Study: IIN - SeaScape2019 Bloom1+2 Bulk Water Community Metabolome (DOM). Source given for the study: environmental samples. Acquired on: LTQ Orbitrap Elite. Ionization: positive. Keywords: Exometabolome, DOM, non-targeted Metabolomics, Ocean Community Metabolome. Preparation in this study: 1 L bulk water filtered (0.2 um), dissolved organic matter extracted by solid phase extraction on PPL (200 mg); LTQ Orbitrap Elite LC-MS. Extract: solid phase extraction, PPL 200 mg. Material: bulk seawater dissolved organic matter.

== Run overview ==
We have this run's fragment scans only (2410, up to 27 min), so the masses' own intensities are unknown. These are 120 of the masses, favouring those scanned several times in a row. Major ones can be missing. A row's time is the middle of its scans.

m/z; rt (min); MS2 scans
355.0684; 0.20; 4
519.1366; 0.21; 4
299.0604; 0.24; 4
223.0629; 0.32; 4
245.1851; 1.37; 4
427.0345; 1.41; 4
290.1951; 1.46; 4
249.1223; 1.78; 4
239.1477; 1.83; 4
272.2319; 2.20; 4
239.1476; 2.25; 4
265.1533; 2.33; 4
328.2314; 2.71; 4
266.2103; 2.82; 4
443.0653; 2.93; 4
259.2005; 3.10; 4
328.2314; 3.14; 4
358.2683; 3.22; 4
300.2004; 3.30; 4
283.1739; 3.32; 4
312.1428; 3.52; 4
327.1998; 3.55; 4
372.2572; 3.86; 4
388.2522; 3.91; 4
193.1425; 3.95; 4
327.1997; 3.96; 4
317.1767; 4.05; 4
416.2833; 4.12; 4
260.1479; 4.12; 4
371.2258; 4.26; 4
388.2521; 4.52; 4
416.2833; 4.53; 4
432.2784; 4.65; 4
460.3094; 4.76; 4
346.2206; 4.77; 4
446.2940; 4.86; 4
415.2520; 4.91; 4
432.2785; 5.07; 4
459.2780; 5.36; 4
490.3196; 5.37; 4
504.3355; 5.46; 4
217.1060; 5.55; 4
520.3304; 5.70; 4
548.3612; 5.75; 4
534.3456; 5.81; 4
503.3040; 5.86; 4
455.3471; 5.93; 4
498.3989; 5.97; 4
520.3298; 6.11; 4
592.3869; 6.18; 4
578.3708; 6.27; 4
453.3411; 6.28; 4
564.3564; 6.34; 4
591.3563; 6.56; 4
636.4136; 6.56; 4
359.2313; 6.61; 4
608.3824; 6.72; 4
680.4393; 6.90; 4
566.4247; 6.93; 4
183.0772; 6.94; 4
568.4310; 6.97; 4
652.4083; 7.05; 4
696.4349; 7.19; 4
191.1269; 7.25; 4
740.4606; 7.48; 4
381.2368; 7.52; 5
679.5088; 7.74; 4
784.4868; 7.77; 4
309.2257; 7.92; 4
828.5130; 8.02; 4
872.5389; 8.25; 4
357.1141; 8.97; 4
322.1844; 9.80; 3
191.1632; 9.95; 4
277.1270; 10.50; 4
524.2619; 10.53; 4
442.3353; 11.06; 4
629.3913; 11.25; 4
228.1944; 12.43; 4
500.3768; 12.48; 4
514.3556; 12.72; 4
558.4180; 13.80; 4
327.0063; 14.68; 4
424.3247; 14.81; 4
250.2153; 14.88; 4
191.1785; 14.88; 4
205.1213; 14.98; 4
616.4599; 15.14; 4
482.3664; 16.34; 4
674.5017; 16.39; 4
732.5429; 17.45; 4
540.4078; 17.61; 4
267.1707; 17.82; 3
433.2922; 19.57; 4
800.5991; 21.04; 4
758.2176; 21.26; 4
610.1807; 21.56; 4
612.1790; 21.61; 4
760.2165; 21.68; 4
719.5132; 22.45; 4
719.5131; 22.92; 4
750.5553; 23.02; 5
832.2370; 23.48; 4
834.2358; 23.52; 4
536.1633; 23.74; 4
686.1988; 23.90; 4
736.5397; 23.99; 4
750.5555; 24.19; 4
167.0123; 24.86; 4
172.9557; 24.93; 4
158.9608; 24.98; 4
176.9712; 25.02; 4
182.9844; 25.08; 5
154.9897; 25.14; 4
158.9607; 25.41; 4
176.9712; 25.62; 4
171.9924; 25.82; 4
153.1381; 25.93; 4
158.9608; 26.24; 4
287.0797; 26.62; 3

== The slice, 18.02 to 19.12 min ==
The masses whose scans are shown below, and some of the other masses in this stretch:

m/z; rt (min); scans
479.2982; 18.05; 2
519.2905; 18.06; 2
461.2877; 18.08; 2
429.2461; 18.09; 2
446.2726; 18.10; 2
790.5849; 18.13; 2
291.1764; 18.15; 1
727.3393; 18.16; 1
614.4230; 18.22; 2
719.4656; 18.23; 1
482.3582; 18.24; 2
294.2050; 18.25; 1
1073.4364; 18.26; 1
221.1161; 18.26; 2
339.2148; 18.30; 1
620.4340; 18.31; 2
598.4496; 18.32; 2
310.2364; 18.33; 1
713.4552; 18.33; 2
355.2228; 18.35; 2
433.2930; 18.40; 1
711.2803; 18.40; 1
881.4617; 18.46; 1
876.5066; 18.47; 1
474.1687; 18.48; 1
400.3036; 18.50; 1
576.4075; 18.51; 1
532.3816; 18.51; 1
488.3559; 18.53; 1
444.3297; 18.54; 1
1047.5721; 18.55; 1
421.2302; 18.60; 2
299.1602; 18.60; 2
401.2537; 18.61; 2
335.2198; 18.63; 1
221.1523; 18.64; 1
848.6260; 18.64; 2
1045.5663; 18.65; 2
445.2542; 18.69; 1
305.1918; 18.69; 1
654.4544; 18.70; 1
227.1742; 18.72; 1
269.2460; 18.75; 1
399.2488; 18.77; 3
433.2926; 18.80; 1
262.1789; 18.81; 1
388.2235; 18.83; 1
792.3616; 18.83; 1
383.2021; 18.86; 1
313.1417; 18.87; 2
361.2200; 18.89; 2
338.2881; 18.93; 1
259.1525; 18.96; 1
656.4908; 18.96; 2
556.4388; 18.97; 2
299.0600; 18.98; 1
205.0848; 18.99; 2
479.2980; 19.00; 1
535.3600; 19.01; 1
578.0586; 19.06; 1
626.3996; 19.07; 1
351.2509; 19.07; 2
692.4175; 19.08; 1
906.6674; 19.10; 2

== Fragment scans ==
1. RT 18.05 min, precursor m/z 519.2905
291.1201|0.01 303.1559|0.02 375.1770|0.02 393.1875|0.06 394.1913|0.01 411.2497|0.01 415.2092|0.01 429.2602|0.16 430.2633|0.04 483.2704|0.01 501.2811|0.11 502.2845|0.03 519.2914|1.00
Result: Ion C27H44NaO8+, likely [M+Na]+ of C27H44O8; structure open. (p = 0.95).
Peaks:
291.1201 C14H20NaO5+
303.1559 C16H24NaO4+
375.1770 C19H28NaO6+
393.1875 C19H30NaO7+
411.2497 C24H36NaO4+
429.2602 C24H38NaO5+
501.2811 C27H42NaO7+
519.2914 C27H44NaO8+ precursor

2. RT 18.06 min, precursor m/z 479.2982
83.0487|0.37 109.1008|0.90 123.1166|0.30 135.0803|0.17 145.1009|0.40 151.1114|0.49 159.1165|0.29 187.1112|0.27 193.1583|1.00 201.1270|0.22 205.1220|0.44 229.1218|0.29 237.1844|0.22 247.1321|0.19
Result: Composition C27H43O7+; not identified further. (p = 1.00).
Peaks:
83.0487 C5H7O+
109.1008 C8H13+
123.1166 C9H15+
135.0803 C9H11O+
145.1009 C11H13+
151.1114 C10H15O+
159.1165 C12H15+
187.1112 C13H15O+
193.1583 C13H21O+
201.1270 C14H17O+
205.1220 C13H17O2+
229.1218 C15H17O2+
237.1844 C15H25O2+
247.1321 C15H19O3+

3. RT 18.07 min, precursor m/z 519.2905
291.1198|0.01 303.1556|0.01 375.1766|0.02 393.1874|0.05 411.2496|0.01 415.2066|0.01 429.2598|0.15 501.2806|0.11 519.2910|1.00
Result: Ion C27H44NaO8+, likely [M+Na]+ of C27H44O8; structure open. (p = 0.97).
Peaks:
291.1198 C14H20NaO5+
303.1556 C16H24NaO4+
375.1766 C19H28NaO6+
393.1874 C19H30NaO7+
411.2496 C24H36NaO4+
415.2066 C22H32NaO6+
429.2598 C24H38NaO5+
501.2806 C27H42NaO7+
519.2910 C27H44NaO8+ precursor

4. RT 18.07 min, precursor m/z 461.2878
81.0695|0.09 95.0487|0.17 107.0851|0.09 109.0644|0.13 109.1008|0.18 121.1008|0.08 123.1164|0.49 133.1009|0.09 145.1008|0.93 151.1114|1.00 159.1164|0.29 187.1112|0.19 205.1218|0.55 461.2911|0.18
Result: Composition C27H41O6+; not identified further. (p = 0.98).
Peaks:
81.0695 C6H9+
95.0487 C6H7O+
107.0851 C8H11+
109.0644 C7H9O+
109.1008 C8H13+
121.1008 C9H13+
123.1164 C9H15+
133.1009 C10H13+
145.1008 C11H13+
151.1114 C10H15O+
159.1164 C12H15+
187.1112 C13H15O+
205.1218 C13H17O2+
461.2911 C27H41O6+ precursor

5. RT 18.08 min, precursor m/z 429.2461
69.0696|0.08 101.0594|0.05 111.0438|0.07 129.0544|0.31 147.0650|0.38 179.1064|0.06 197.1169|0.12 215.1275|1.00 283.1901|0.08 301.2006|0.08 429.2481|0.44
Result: Composition C22H37O8+; not identified further. (p = 0.99).
Peaks:
69.0696 C5H9+
101.0594 C5H9O2+
111.0438 C6H7O2+
129.0544 C6H9O3+
147.0650 C6H11O4+
179.1064 C11H15O2+
197.1169 C11H17O3+
215.1275 C11H19O4+
283.1901 C16H27O4+
301.2006 C16H29O5+
429.2481 C22H37O8+ precursor

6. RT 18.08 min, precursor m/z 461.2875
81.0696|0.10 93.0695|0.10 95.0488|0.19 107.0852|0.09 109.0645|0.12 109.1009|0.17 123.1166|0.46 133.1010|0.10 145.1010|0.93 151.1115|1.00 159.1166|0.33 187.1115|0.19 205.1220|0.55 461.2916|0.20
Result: Composition C27H41O6+; not identified further. (p = 0.98).
Peaks:
81.0696 C6H9+
93.0695 C7H9+
95.0488 C6H7O+
107.0852 C8H11+
109.0645 C7H9O+
109.1009 C8H13+
123.1166 C9H15+
133.1010 C10H13+
145.1010 C11H13+
151.1115 C10H15O+
159.1166 C12H15+
187.1115 C13H15O+
205.1220 C13H17O2+
461.2916 C27H41O6+ precursor

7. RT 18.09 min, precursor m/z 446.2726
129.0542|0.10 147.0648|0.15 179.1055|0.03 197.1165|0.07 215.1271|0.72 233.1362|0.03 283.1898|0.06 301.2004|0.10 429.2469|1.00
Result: Composition C22H40NO8+; not identified further. (p = 1.00).
Peaks:
129.0542 C6H9O3+
147.0648 C6H11O4+
197.1165 C11H17O3+
215.1271 C11H19O4+
283.1898 C16H27O4+
301.2004 C16H29O5+
429.2469 C22H37O8+

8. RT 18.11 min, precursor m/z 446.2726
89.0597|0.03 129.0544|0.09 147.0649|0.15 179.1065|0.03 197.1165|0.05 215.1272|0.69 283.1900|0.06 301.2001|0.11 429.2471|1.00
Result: Composition C22H40NO8+; not identified further. (p = 1.00).
Peaks:
129.0544 C6H9O3+
147.0649 C6H11O4+
197.1165 C11H17O3+
215.1272 C11H19O4+
283.1900 C16H27O4+
301.2001 C16H29O5+
429.2471 C22H37O8+

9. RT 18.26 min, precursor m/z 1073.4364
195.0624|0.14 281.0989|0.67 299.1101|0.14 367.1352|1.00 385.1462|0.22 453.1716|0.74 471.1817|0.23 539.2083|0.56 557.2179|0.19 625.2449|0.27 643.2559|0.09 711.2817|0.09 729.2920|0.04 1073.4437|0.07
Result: Ion C48H74NaO25+, likely [M+Na]+ of C48H74O25; structure open. (p = 0.90).
Ranked candidates for C48H74O25 [M+Na]+:
CC(O)CC(=O)OC(C)CC(=O)OC(C)CC(=O)OC(C)CC(=O)OC(C)CC(=O)OC(C)CC(=O)OC(C)CC(=O)OC(C)CC(=O)OC(C)CC(=O)OC(C)CC(=O)OC(C)CC(=O)OC(C)CC(=O)O (in silico): 22%
none of these: 78%
Peaks:
195.0624 C8H12NaO4+
281.0989 C12H18NaO6+
299.1101 C12H20NaO7+
367.1352 C16H24NaO8+
385.1462 C16H26NaO9+
453.1716 C20H30NaO10+
471.1817 C20H32NaO11+
1073.4437 C48H74NaO25+ precursor

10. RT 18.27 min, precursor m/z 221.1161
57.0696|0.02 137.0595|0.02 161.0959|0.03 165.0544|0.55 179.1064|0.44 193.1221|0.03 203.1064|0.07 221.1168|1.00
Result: Composition C13H17O3+; not identified further. (p = 1.00).
Peaks:
161.0959 C11H13O+
165.0544 C9H9O3+
179.1064 C11H15O2+
193.1221 C12H17O2+
203.1064 C13H15O2+
221.1168 C13H17O3+ precursor

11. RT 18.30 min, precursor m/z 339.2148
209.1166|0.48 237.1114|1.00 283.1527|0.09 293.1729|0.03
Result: Ion C19H31O5+, likely [M+H]+ of C19H30O5; structure open. (p = 0.96).
Peaks:
209.1166 C12H17O3+
237.1114 C13H17O4+
283.1527 C15H23O5+

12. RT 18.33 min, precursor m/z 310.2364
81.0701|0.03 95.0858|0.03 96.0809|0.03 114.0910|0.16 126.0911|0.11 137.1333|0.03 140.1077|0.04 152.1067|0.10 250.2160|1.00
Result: Composition C18H32NO3+; not identified further. (p = 0.99).
Peaks:
114.0910 C6H12NO+
126.0911 C7H12NO+
152.1067 C9H14NO+
250.2160 C16H28NO+

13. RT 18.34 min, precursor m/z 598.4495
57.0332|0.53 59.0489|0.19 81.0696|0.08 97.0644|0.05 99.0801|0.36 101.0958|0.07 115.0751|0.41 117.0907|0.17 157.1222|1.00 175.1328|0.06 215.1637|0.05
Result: Ion C30H64NO10+, likely [M+NH4]+ of C30H60O10; structure open. (p = 0.94).
Ranked candidates for C30H60O10 [M+NH4]+:
C=CCOCC(C)OCC(C)OCC(C)OCC(C)OCC(C)OCC(C)OCC(C)OCC(C)OCC(C)O (in silico): 18%
C=CCOC(C)COC(C)COC(C)COC(C)COC(C)COC(C)COC(C)COC(C)COC(C)CO (in silico): 5%
none of these: 77%
Peaks:
57.0332 C3H5O+
59.0489 C3H7O+
81.0696 C6H9+
97.0644 C6H9O+
99.0801 C6H11O+
101.0958 C6H13O+
115.0751 C6H11O2+
117.0907 C6H13O2+
157.1222 C9H17O2+
175.1328 C9H19O3+
215.1637 C12H23O3+

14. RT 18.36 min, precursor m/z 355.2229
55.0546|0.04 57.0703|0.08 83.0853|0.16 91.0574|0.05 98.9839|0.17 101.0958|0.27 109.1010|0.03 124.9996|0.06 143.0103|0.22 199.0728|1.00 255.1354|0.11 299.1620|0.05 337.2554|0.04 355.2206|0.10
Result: Ion C16H36O6P+, likely [M+H]+ of C16H35O6P; structure open. (p = 0.97).
Ranked candidates for C16H35O6P [M+H]+:
CCCCOCCOP(=O)(OCCCC)OCCOCCCC (in silico): 22%
none of these: 78%
Peaks:
57.0703 C4H9+
83.0853 C6H11+
98.9839 H4O4P+
101.0958 C6H13O+
124.9996 C2H6O4P+
143.0103 C2H8O5P+
199.0728 C6H16O5P+
255.1354 C10H24O5P+
299.1620 C12H28O6P+
355.2206 C16H36O6P+ precursor

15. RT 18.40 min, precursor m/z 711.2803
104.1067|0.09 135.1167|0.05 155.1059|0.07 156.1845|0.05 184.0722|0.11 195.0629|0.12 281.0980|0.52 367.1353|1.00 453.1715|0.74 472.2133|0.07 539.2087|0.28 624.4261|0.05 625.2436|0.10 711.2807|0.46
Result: Composition C32H48NaO16+; not identified further. (p = 0.99).
Peaks:
135.1167 C10H15+
155.1059 C9H15O2+
195.0629 C8H12NaO4+
281.0980 C12H18NaO6+
367.1353 C16H24NaO8+
453.1715 C20H30NaO10+
625.2436 C28H42NaO14+
711.2807 C32H48NaO16+ precursor

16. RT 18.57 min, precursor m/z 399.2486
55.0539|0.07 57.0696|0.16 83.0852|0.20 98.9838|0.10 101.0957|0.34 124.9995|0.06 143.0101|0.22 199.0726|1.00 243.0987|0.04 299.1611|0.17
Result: [M+H]+, C18H39O7P, CCCCOCCOP(=O)(OCCOCCCC)OCCOCCCC, Tri(butoxyethyl)phosphate [level 2].
Peaks:
57.0696 C4H9+
83.0852 C6H11+
98.9838 H4O4P+
101.0957 C6H13O+
124.9995 C2H6O4P+
143.0101 C2H8O5P+
199.0726 C6H16O5P+
243.0987 C8H20O6P+
299.1611 C12H28O6P+

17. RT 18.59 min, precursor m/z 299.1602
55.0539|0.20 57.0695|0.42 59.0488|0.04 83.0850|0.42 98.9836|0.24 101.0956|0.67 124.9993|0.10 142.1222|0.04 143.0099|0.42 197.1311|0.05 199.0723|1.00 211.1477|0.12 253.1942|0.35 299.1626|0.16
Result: C12H27O6P, [M+H]+: Bis(2-butoxyethyl) hydrogen phosphate or an isomer (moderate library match). CCCCOCCOP(=O)(O)OCCOCCCC.
Peaks:
55.0539 C4H7+
57.0695 C4H9+
59.0488 C3H7O+
83.0850 C6H11+
98.9836 H4O4P+
101.0956 C6H13O+
143.0099 C2H8O5P+
199.0723 C6H16O5P+
299.1626 C12H28O6P+ precursor

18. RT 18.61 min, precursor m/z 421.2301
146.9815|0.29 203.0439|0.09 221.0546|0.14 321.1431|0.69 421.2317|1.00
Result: Ion C18H39NaO7P+, likely [M+Na]+ of C18H39O7P; structure open. (p = 1.00).
Ranked candidates for C18H39O7P [M+Na]+:
Tri(butoxyethyl)phosphate, CCCCOCCOP(=O)(OCCOCCCC)OCCOCCCC: 17%
none of these: 83%
Peaks:
146.9815 C2H5NaO4P+
203.0439 C6H13NaO4P+
221.0546 C6H15NaO5P+
321.1431 C12H27NaO6P+
421.2317 C18H39NaO7P+ precursor

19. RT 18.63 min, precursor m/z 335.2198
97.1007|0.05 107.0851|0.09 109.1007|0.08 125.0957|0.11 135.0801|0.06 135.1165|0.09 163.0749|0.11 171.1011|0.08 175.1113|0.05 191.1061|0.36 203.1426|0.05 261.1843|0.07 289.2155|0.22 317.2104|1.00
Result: Composition C20H31O4+; not identified further. (p = 1.00).
Peaks:
97.1007 C7H13+
107.0851 C8H11+
109.1007 C8H13+
125.0957 C8H13O+
135.0801 C9H11O+
135.1165 C10H15+
163.0749 C10H11O2+
171.1011 C9H15O3+
175.1113 C12H15O+
191.1061 C12H15O2+
203.1426 C14H19O+
261.1843 C17H25O2+
289.2155 C19H29O2+
317.2104 C20H29O3+

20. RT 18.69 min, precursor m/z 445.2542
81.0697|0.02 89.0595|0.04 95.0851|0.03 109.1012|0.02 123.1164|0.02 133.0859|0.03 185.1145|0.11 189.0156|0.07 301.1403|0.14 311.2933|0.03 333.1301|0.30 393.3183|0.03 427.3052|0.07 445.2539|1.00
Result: Ion C24H38NaO6+, likely [M+Na]+ of C24H38O6; structure open. (p = 0.95).
Peaks:
81.0697 C6H9+
95.0851 C7H11+
109.1012 C8H13+
123.1164 C9H15+
185.1145 C8H18NaO3+
189.0156 C8H6NaO4+
301.1403 C16H22NaO4+
333.1301 C16H22NaO6+
445.2539 C24H38NaO6+ precursor

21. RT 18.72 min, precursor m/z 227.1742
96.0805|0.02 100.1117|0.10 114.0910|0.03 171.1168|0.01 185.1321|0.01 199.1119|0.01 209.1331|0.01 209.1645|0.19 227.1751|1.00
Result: Ion C12H23N2O2+, likely [M+H]+ of C12H22N2O2; structure open. (p = 0.92).
Ranked candidates for C12H22N2O2 [M+H]+:
1,8-diazacyclotetradeca-7,14-diene-7,14-diol, OC1=NCCCCCC(O)=NCCCCC1: 40%
1,8-diazacyclotetradecane-2,7-dione, O=C1CCCCC(=O)NCCCCCCN1: 11%
6-(3,4,5,6-tetrahydro-2H-azepin-7-ylamino)hexanoic acid, O=C(O)CCCCCNC1=NCCCCC1: 6%
none of these: 43%
Peaks:
96.0805 C6H10N+
100.1117 C6H14N+
114.0910 C6H12NO+
209.1645 C12H21N2O+
227.1751 C12H23N2O2+ precursor

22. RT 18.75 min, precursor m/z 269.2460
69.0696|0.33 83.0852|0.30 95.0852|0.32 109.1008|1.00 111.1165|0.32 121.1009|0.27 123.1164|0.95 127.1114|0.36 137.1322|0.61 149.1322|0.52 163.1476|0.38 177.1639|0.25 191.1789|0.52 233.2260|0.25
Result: Ion C17H33O2+, likely [M+H]+ of C17H32O2; structure open. (p = 0.80).
Ranked candidates for C17H32O2 [M+H]+:
CC(O)CC1C(C)(O)CCC2C(C)(C)CCCC21C: 12%
CC1CC(C)(C)C2CCC(C)(O)C(CCO)C2(C)C1: 3%
none of these: 85%
Peaks:
69.0696 C5H9+
83.0852 C6H11+
95.0852 C7H11+
109.1008 C8H13+
111.1165 C8H15+
121.1009 C9H13+
123.1164 C9H15+
127.1114 C8H15O+
137.1322 C10H17+
191.1789 C14H23+
233.2260 C17H29+

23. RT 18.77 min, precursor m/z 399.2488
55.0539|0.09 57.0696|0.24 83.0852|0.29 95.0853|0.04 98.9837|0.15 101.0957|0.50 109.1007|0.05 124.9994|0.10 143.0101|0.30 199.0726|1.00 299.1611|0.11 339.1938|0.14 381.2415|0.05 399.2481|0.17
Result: C18H39O7P, seen as [M+H]+; assigned to Tri(butoxyethyl)phosphate, CCCCOCCOP(=O)(OCCOCCCC)OCCOCCCC. (p = 0.93). Class: Organic phosphoric acids and derivatives.
Ranked candidates for C18H39O7P [M+H]+:
Tri(butoxyethyl)phosphate, CCCCOCCOP(=O)(OCCOCCCC)OCCOCCCC: 93%
none of these: 7%
Peaks:
55.0539 C4H7+
57.0696 C4H9+ (*CCCC)
83.0852 C6H11+
95.0853 C7H11+
98.9837 H4O4P+
101.0957 C6H13O+ (*CCOCCCC)
109.1007 C8H13+
124.9994 C2H6O4P+
143.0101 C2H8O5P+
199.0726 C6H16O5P+
299.1611 C12H28O6P+ (*OP(=O)(OCCOCCCC)OCCOCCCC)
399.2481 C18H40O7P+ precursor

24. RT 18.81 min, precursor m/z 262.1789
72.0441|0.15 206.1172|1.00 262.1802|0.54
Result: Ion C16H24NO2+, likely [M+H]+ of C16H23NO2; structure open. (p = 0.89).
Ranked candidates for C16H23NO2 [M+H]+:
tert-butyl 2-piperidin-4-ylbenzoate, CC(C)(C)OC(=O)c1ccccc1C1CCNCC1: 14%
tert-butyl 4-piperidin-4-ylbenzoate, CC(C)(C)OC(=O)c1ccc(C2CCNCC2)cc1: 7%
none of these: 79%
Peaks:
72.0441 C3H6NO+
206.1172 C12H16NO2+
262.1802 C16H24NO2+ precursor

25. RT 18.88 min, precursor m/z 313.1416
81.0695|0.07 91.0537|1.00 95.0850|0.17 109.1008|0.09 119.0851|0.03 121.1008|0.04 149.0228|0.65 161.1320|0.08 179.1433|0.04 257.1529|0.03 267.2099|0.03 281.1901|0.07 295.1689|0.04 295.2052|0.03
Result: Benzyl butyl phthalate, CCCCOC(=O)c1ccccc1C(=O)OCc1ccccc1 or a close isomer (C19H20O4, [M+H]+). (p = 0.91).
Ranked candidates for C19H20O4 [M+H]+:
Benzyl butyl phthalate, CCCCOC(=O)c1ccccc1C(=O)OCc1ccccc1: 49%
none of these: 51%
Peaks:
81.0695 C6H9+
91.0537 C7H7+
95.0850 C7H11+
109.1008 C8H13+
149.0228 C8H5O3+
161.1320 C12H17+

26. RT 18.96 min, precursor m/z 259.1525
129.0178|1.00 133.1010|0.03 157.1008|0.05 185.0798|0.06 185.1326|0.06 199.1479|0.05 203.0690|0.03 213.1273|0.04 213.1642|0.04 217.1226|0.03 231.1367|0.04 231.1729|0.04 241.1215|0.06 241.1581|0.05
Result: Low-mass fragments fit 157.1008 C12H13+, 129.0178 C5H5O4+.

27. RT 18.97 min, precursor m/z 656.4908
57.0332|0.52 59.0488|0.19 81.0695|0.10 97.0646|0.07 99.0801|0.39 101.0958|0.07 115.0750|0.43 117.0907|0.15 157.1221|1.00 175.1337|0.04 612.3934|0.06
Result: Ion C33H70NO11+, likely [M+NH4]+ of C33H66O11; structure open. (p = 0.95). Class: Organooxygen compounds.
Ranked candidates for C33H66O11 [M+NH4]+:
C=CCOCC(C)OCC(C)OCC(C)OCC(C)OCC(C)OCC(C)OCC(C)OCC(C)OCC(C)OCC(C)O (in silico): 10%
C=CCOC(C)COC(C)COC(C)COC(C)COC(C)COC(C)COC(C)COC(C)COC(C)COC(C)CO (in silico): 8%
CCC(C)(C)C(=O)OCC(C)OCC(C)OCC(C)OCC(C)OCC(C)OCC(C)OCC(C)OCC(C)OCC(C)O: 3%
C=CCOCCCOCCCOCCCOCCCOCCCOCCCOCCCOCCCOCCCOCC(C)O: 3%
none of these: 76%
Peaks:
57.0332 C3H5O+
59.0488 C3H7O+
81.0695 C6H9+
97.0646 C6H9O+
99.0801 C6H11O+
101.0958 C6H13O+
115.0750 C6H11O2+
117.0907 C6H13O2+
157.1221 C9H17O2+

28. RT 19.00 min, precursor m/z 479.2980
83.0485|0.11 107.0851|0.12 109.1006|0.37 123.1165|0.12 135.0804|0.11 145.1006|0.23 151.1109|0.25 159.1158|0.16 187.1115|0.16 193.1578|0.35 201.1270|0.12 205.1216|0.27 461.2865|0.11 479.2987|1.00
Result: Composition C27H43O7+; not identified further. (p = 0.96).
Ranked candidates for C27H42O7 [M+H]+:
CC=CCCC1CC=CC(O)C(C)(C)C(=O)C(C)C=C(C)C2(C)CC(O)CC(O)(CC(=O)O1)O2: 8%
20,21-didehydroacutiphycin, CC=CCCC1CC=C(C)C(O)C(C)(C)C(=O)C(C)C=C(C)C2CC(O)CC(O)(CC(=O)O1)O2: 6%
none of these: 86%
Peaks:
83.0485 C5H7O+
107.0851 C8H11+
109.1006 C8H13+
123.1165 C9H15+
135.0804 C9H11O+
145.1006 C11H13+
151.1109 C10H15O+
159.1158 C12H15+
187.1115 C13H15O+
193.1578 C13H21O+
201.1270 C14H17O+
205.1216 C13H17O2+
479.2987 C27H43O7+ precursor

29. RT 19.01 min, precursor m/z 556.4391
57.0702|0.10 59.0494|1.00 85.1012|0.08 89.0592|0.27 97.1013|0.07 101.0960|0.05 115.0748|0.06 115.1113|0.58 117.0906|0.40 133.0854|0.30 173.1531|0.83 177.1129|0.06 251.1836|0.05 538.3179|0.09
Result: Ion C28H62NO9+, likely [M+NH4]+ of C28H58O9; structure open. (p = 0.95). Class: Organooxygen compounds.
Ranked candidates for C28H58O9 [M+NH4]+:
CCCCOCC(C)OCC(C)OCC(C)OCC(C)OCC(C)OCC(C)OCC(C)OCC(C)O: 49%
CCCCOC(C)COC(C)COC(C)COC(C)COC(C)COC(C)COC(C)COC(C)CO: 8%
none of these: 43%
Peaks:
57.0702 C4H9+
59.0494 C3H7O+
85.1012 C6H13+
89.0592 C4H9O2+
97.1013 C7H13+
101.0960 C6H13O+
115.0748 C6H11O2+
115.1113 C7H15O+
117.0906 C6H13O2+
133.0854 C6H13O3+
173.1531 C10H21O2+
251.1836 C12H27O5+

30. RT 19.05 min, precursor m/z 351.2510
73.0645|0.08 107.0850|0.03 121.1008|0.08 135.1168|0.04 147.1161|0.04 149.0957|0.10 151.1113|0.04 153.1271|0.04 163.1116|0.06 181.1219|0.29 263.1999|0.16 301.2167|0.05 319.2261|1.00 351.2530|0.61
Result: Composition C21H35O4+; not identified further. (p = 1.00).
Peaks:
73.0645 C4H9O+
121.1008 C9H13+
149.0957 C10H13O+
151.1113 C10H15O+
153.1271 C10H17O+
163.1116 C11H15O+
181.1219 C11H17O2+
263.1999 C17H27O2+
319.2261 C20H31O3+
351.2530 C21H35O4+ precursor

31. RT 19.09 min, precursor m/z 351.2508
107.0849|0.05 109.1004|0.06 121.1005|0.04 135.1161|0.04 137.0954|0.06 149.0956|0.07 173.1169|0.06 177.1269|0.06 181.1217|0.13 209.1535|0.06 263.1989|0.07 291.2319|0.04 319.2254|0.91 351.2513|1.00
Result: Ion C21H35O4+, likely [M+H]+ of C21H34O4; structure open. (p = 0.71).
Peaks:
107.0849 C8H11+
109.1004 C8H13+
121.1005 C9H13+
135.1161 C10H15+
137.0954 C9H13O+
149.0956 C10H13O+
173.1169 C9H17O3+
177.1269 C12H17O+
181.1217 C11H17O2+
209.1535 C13H21O2+
263.1989 C17H27O2+
291.2319 C19H31O2+
319.2254 C20H31O3+
351.2513 C21H35O4+ precursor

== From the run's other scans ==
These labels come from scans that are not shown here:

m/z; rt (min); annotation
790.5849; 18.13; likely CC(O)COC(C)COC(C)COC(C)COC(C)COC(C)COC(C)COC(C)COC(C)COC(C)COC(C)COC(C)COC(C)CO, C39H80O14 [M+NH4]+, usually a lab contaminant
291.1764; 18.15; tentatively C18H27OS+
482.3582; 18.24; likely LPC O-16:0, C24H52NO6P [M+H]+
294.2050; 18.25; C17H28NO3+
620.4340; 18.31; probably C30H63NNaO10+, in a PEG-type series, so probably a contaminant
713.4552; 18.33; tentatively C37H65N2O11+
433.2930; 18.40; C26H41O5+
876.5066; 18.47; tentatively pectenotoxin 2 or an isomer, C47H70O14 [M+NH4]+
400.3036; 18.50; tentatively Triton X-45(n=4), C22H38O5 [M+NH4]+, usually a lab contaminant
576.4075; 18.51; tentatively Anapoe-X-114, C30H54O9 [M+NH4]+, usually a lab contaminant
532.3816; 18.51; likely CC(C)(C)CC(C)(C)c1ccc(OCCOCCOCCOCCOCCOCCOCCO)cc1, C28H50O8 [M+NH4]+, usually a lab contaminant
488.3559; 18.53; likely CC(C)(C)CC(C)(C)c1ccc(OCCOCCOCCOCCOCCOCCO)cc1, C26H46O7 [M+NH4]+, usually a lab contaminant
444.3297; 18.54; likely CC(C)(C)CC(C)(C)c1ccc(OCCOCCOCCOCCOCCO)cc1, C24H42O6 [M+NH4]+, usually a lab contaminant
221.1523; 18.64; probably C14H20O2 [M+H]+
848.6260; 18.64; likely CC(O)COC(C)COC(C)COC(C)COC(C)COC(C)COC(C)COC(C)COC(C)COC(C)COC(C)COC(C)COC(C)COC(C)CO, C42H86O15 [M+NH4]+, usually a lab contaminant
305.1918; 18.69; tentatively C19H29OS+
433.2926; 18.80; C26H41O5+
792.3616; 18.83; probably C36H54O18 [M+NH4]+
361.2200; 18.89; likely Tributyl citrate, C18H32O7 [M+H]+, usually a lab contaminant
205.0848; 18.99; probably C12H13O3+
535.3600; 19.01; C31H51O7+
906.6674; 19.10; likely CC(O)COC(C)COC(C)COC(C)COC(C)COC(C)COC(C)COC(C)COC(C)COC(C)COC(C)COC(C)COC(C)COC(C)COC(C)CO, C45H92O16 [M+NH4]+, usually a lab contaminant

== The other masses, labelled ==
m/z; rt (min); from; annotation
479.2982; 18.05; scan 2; C27H43O7+
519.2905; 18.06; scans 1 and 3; probably C27H44O8 [M+Na]+
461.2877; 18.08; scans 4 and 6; C27H41O6+
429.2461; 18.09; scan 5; C22H37O8+
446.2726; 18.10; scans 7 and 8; C22H40NO8+
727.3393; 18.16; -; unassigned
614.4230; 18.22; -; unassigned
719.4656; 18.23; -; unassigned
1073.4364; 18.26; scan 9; probably C48H74O25 [M+Na]+
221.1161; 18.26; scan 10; C13H17O3+
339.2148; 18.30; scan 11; probably C19H30O5 [M+H]+
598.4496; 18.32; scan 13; probably C30H60O10 [M+NH4]+
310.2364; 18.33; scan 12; C18H32NO3+
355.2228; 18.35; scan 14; probably C16H35O6P [M+H]+
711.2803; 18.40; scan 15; C32H48NaO16+
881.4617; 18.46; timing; probably [M+Na]+ of the molecule that gives 876.5066 (tentatively pectenotoxin 2 or an isomer)
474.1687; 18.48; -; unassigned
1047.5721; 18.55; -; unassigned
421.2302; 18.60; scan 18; probably C18H39O7P [M+Na]+
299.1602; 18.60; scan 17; tentatively Bis(2-butoxyethyl) hydrogen phosphate or an isomer, C12H27O6P [M+H]+, usually a lab contaminant
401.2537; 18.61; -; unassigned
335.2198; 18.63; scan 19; C20H31O4+
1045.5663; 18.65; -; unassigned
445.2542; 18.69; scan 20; probably C24H38O6 [M+Na]+
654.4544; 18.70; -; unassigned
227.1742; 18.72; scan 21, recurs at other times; probably C12H22N2O2 [M+H]+ (perhaps background, or a peak's tail)
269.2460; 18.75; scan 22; probably C17H32O2 [M+H]+
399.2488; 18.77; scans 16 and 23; putatively Tri(butoxyethyl)phosphate, C18H39O7P [M+H]+, usually a lab contaminant
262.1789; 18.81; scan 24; probably C16H23NO2 [M+H]+
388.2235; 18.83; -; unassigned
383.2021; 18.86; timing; probably [M+Na]+ of the molecule that gives 361.2200 (likely Tributyl citrate), usually a lab contaminant
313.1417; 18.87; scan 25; Benzyl butyl phthalate or an isomer, C19H20O4 [M+H]+, usually a lab contaminant
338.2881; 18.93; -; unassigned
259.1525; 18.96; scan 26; unassigned
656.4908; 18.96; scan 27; probably C33H66O11 [M+NH4]+
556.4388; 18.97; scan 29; probably C28H58O9 [M+NH4]+
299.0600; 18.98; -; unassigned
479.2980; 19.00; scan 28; C27H43O7+
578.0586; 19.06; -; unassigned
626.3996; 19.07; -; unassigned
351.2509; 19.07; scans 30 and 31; probably C21H34O4 [M+H]+
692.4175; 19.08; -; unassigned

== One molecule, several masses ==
- At 18.47 min, 2 masses probably come from one molecule, tentatively pectenotoxin 2 or an isomer (C47H70O14): 876.5066 [M+NH4]+ and 881.4617 [M+Na]+.
- At 18.89 min, 2 masses probably come from one molecule, likely Tributyl citrate (C18H32O7), usually a lab contaminant: 361.2200 [M+H]+ and 383.2021 [M+Na]+.